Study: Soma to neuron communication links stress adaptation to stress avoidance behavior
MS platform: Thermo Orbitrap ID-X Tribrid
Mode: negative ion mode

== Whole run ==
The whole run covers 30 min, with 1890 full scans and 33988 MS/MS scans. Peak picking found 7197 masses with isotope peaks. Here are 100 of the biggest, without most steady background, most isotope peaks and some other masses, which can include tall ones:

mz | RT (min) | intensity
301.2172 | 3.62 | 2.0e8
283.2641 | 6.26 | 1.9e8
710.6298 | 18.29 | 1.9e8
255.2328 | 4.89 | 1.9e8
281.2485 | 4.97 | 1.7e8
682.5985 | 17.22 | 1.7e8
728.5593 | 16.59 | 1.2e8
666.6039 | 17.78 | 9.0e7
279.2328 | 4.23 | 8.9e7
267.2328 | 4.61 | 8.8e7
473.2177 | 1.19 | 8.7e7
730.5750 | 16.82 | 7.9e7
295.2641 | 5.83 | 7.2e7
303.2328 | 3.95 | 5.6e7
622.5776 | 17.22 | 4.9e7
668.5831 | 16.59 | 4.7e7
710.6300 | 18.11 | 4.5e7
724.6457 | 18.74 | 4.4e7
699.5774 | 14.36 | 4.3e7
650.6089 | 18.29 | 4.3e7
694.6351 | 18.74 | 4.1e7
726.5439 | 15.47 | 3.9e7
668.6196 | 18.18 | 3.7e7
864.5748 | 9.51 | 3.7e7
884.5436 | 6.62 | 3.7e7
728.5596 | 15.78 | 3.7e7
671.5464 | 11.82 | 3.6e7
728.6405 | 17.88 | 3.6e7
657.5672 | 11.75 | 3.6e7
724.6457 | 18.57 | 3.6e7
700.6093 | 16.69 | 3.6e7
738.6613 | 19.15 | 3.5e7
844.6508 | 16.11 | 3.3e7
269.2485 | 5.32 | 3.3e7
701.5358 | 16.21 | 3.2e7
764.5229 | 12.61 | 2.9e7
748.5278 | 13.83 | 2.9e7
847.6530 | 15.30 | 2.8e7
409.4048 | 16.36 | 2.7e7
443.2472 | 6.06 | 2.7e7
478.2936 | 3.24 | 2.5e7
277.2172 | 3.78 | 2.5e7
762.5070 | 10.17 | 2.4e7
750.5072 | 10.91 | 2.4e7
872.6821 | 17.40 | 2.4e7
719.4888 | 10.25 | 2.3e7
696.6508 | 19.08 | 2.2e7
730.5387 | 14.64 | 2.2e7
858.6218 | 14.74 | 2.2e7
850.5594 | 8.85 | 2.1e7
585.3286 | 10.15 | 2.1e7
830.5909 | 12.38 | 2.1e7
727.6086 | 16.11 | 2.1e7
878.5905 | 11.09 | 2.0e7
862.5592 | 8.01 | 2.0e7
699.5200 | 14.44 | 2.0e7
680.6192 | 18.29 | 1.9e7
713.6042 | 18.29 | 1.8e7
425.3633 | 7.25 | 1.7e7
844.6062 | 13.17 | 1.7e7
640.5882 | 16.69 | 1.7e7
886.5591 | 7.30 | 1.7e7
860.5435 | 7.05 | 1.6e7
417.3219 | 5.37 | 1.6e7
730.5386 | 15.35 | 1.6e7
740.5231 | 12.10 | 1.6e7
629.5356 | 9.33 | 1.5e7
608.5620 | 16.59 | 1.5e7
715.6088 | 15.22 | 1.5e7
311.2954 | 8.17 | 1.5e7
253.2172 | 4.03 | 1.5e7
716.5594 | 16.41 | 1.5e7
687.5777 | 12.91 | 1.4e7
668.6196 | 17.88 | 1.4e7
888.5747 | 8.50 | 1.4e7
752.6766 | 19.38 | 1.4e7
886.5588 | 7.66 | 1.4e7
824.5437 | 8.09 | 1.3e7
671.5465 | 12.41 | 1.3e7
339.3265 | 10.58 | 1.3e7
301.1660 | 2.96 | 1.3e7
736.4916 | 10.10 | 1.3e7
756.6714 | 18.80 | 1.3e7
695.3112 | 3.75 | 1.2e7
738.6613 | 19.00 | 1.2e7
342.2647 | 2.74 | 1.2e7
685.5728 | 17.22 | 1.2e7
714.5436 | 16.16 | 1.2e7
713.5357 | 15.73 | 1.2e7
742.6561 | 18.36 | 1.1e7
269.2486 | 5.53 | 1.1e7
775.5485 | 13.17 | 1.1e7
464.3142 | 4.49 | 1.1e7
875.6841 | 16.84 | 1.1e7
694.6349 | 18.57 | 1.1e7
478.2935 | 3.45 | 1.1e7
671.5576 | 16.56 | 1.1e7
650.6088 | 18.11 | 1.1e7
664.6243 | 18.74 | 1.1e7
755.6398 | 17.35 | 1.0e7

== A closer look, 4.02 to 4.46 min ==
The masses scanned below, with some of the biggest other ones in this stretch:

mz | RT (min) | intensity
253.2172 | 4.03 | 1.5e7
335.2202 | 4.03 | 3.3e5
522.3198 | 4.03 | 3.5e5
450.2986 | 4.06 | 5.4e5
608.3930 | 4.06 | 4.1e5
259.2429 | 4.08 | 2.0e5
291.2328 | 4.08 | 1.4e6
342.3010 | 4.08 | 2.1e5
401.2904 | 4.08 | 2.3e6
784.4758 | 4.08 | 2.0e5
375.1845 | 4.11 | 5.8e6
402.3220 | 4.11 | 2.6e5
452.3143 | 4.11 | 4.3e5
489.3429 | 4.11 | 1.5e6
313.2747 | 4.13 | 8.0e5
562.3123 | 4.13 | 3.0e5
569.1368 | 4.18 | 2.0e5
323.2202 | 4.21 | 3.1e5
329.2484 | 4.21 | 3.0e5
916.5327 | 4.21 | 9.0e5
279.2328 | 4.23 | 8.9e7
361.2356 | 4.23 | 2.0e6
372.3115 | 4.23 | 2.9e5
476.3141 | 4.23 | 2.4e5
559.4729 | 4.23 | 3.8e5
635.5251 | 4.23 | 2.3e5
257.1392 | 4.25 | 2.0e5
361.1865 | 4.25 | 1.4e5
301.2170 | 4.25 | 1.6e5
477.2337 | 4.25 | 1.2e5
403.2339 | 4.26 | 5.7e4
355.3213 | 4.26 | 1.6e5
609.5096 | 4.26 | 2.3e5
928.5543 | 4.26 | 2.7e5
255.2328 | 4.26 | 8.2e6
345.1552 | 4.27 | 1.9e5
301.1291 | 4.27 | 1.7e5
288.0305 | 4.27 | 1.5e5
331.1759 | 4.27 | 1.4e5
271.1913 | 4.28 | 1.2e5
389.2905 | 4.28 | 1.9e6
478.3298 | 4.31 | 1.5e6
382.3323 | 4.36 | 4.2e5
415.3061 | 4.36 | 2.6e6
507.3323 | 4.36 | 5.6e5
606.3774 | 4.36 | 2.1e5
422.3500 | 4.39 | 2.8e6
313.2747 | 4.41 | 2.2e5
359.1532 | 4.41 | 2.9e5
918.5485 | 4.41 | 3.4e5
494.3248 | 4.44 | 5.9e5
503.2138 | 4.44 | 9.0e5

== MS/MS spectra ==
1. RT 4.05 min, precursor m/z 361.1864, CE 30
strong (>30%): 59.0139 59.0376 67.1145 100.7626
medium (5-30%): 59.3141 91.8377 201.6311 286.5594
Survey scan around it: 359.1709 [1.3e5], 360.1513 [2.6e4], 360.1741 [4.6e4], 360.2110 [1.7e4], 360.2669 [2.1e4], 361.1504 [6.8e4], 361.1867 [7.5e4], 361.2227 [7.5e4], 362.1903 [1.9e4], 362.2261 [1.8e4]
The ion is C17H29O8-. This scan alone may not settle the call. Some main peaks are unassigned, so the spectrum may be mixed. The spectrum may be mixed.

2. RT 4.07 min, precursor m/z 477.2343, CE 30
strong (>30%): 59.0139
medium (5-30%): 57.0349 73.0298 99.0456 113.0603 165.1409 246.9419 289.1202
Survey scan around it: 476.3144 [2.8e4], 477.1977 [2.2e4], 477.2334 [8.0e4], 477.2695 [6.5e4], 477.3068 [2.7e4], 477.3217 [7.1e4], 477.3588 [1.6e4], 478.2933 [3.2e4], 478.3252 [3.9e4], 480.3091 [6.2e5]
Ion formula probably C22H37O11-. (p = 0.86) The spectrum may be mixed.

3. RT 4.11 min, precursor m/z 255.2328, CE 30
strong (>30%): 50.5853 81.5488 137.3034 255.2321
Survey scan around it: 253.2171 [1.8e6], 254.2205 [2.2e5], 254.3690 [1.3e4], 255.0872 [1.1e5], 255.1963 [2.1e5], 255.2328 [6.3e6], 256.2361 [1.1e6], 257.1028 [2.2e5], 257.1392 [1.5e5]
The ion is C16H31O2-. May be an in-source fragment. Some main peaks are unassigned, so the spectrum may be mixed.

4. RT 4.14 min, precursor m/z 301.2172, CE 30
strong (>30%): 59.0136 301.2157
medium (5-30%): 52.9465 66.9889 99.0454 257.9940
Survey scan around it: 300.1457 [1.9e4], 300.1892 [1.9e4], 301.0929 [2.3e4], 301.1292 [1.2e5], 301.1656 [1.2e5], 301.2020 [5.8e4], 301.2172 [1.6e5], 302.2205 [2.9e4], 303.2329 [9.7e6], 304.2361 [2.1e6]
Ion formula probably C20H29O2-. (p = 0.64) The spectrum may be mixed.

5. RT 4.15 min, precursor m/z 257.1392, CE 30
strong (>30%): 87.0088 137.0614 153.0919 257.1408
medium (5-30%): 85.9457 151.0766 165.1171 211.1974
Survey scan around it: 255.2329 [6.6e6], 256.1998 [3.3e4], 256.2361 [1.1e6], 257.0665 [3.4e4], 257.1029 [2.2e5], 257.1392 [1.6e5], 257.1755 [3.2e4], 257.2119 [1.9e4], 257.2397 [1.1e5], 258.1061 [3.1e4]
Ion formula probably C13H21O5-. (p = 0.64) The spectrum may be mixed.

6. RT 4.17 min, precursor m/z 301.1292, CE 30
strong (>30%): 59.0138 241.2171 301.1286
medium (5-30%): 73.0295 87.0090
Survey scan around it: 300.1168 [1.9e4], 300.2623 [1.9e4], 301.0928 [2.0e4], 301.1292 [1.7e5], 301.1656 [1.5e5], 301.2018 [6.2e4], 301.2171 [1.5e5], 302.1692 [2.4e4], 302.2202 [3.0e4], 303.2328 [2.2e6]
Ion formula probably C14H21O7-. (p = 0.54) The spectrum may be mixed.

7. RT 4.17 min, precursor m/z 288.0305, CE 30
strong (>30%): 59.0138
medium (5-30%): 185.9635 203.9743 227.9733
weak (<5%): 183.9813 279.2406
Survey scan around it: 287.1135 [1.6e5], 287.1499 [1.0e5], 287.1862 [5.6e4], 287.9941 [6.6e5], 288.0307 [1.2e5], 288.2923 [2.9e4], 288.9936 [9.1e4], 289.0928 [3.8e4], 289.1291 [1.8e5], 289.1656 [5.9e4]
Formula candidates: C11H12Cl2N3O2-, score 0.12. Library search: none. The spectrum may be mixed.

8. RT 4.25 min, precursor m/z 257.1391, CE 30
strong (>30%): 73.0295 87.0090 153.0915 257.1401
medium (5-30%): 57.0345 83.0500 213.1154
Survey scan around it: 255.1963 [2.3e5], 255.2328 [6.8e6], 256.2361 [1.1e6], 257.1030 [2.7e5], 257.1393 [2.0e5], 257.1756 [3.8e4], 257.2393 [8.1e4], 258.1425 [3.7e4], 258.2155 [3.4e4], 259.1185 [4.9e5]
The ion is C13H21O5-. (p = 0.99)

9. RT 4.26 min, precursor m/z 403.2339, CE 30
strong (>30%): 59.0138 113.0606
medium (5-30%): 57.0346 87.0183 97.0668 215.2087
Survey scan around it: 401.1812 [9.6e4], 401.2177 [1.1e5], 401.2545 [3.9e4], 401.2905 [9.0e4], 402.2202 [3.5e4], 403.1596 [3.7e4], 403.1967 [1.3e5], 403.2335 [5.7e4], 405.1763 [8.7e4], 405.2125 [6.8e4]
The ion is C20H35O8-. (p = 0.98)

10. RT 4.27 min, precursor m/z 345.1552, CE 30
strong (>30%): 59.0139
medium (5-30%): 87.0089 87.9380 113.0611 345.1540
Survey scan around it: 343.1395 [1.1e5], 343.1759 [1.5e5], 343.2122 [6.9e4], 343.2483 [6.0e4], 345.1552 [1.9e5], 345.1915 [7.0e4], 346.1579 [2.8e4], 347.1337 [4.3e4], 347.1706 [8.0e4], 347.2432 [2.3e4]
The ion is C16H25O8-. (p = 0.90)

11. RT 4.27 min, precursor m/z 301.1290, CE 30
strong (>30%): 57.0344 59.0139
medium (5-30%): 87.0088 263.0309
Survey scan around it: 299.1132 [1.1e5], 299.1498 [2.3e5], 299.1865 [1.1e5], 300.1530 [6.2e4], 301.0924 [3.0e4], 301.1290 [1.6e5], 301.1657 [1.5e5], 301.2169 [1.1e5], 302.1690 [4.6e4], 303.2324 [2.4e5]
The ion is C14H21O7-. (p = 0.98)

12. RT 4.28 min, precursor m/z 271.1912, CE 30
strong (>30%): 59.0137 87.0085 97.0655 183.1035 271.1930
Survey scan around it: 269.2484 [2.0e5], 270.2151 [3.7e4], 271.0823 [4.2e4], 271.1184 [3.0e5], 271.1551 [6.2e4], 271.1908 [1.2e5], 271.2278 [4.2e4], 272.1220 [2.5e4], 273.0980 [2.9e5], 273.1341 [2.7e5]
The ion is C15H27O4-. (p = 0.99)

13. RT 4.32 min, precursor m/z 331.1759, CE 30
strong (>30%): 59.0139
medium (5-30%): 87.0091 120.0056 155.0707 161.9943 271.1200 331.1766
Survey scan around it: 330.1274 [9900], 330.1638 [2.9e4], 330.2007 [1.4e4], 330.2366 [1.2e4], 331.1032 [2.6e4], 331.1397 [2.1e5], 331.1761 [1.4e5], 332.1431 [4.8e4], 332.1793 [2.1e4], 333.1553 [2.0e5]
The ion is C16H27O7-. (p = 0.98)

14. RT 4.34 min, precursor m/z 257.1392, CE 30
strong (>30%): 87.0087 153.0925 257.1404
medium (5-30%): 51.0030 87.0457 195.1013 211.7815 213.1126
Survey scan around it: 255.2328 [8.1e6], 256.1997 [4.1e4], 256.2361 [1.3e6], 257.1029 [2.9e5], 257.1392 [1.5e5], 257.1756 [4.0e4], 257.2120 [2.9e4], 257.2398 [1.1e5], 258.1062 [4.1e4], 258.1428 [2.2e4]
Ion formula probably C13H21O5-. (p = 0.87) The spectrum may be mixed.

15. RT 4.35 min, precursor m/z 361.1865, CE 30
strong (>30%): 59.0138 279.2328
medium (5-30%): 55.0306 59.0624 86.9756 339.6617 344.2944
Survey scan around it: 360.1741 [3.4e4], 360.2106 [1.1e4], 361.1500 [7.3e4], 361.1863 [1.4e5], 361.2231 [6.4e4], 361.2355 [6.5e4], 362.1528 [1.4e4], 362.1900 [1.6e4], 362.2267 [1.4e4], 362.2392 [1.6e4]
The ion is C17H29O8-. This scan alone may not settle the call. Some main peaks are unassigned, so the spectrum may be mixed. The spectrum may be mixed.

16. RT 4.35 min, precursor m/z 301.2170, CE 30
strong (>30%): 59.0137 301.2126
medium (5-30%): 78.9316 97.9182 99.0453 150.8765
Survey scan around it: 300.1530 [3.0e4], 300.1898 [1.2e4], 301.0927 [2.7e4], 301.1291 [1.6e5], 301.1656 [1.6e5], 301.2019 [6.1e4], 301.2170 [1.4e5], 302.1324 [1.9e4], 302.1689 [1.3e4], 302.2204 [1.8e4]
Formula candidates: C20H29O2-, score 0.62. Top candidate: [M-H]- of C20H30O2. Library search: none. The spectrum may be mixed.

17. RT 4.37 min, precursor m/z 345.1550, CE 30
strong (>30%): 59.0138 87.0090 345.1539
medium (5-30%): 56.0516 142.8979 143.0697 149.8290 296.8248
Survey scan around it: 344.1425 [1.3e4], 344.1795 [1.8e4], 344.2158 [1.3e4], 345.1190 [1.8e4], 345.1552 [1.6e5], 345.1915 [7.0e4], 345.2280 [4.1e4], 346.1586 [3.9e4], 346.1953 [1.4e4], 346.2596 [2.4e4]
Ion formula probably C16H25O8-. (p = 0.65)

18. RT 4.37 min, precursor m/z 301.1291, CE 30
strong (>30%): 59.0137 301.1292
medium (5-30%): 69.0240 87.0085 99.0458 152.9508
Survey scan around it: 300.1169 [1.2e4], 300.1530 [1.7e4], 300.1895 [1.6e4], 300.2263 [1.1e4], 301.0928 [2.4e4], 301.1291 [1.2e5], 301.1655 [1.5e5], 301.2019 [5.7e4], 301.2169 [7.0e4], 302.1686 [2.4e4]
Ion formula probably C14H21O7-. (p = 0.87) The spectrum may be mixed.

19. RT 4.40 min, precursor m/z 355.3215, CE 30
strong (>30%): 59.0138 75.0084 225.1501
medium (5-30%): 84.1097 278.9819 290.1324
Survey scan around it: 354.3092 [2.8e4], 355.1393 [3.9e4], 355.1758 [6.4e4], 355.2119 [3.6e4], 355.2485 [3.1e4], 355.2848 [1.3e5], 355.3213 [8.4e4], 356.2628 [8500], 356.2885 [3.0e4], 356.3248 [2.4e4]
No confident formula. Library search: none. The spectrum may be mixed.

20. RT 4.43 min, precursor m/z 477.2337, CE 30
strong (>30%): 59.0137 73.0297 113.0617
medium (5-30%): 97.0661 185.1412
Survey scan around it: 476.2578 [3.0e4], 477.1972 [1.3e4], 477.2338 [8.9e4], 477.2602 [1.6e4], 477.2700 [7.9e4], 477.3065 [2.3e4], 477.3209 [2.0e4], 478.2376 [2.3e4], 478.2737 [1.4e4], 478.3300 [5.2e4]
Ion formula probably C22H37O11-. This scan alone may not settle the call. (p = 0.79) The spectrum may be mixed.

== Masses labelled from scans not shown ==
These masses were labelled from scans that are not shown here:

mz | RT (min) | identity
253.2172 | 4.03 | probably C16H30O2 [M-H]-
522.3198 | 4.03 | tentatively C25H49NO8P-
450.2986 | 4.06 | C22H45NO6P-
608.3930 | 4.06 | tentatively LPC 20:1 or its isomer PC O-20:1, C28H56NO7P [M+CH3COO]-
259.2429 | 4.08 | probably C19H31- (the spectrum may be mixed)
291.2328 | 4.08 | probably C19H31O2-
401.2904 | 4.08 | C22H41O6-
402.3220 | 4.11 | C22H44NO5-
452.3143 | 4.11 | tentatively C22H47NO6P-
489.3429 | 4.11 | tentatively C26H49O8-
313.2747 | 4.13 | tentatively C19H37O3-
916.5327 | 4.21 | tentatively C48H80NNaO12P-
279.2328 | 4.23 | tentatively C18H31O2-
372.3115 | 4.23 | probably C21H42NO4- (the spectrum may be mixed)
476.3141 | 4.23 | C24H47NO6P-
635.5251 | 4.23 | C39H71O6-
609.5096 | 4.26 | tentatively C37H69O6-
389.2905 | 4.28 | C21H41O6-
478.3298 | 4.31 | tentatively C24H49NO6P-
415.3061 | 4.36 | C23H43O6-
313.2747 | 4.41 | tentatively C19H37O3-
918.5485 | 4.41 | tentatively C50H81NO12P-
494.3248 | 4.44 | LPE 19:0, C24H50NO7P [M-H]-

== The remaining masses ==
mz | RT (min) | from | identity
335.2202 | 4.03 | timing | probably [M-H+CH3COONa]- of the molecule that gives 253.2172 (C16H30O2)
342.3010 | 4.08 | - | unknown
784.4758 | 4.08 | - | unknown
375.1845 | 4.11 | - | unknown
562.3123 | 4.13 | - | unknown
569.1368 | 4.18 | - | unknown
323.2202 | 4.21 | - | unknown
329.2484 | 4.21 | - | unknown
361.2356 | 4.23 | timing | probably [M-H+CH3COONa]- of the molecule that gives 279.2328 (tentatively C18H32O2)
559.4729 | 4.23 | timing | probably [2M-H]- of the molecule that gives 279.2328 (tentatively C18H32O2)
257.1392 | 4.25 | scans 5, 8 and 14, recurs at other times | tentatively C13H21O5- (the spectrum may be mixed) (perhaps background, or a peak's tail)
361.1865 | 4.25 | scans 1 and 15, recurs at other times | probably C17H29O8- (the spectrum may be mixed) (perhaps background, or a peak's tail)
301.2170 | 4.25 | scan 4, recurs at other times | tentatively C20H29O2- (the spectrum may be mixed) (perhaps background, or a peak's tail)
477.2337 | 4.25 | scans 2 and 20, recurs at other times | tentatively C22H37O11- (the spectrum may be mixed) (perhaps background, or a peak's tail)
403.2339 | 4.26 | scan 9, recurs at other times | C20H35O8- (perhaps background, or a peak's tail)
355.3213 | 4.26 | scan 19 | unknown
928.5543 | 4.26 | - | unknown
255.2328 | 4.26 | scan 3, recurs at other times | probably C16H31O2- (the spectrum may be mixed) (perhaps background, or a peak's tail)
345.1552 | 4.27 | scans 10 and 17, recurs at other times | C16H25O8- (perhaps background, or a peak's tail)
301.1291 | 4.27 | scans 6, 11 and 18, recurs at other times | tentatively C14H21O7- (the spectrum may be mixed) (perhaps background, or a peak's tail)
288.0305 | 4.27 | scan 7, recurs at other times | unknown (perhaps background, or a peak's tail)
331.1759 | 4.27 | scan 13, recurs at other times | C16H27O7- (perhaps background, or a peak's tail)
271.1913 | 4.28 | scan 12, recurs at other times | C15H27O4- (perhaps background, or a peak's tail)
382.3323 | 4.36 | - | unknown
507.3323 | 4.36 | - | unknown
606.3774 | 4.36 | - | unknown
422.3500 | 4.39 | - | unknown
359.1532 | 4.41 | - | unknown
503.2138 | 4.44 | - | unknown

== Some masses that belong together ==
- At 4.03 min, 2 masses probably come from one molecule, C16H30O2: 253.2172 [M-H]- and 335.2202 [M-H+CH3COONa]-.
- At 4.23 min, 3 masses probably come from one molecule, C18H32O2: 279.2328 [M-H]-, 361.2356 [M-H+CH3COONa]- and 559.4729 [2M-H]-.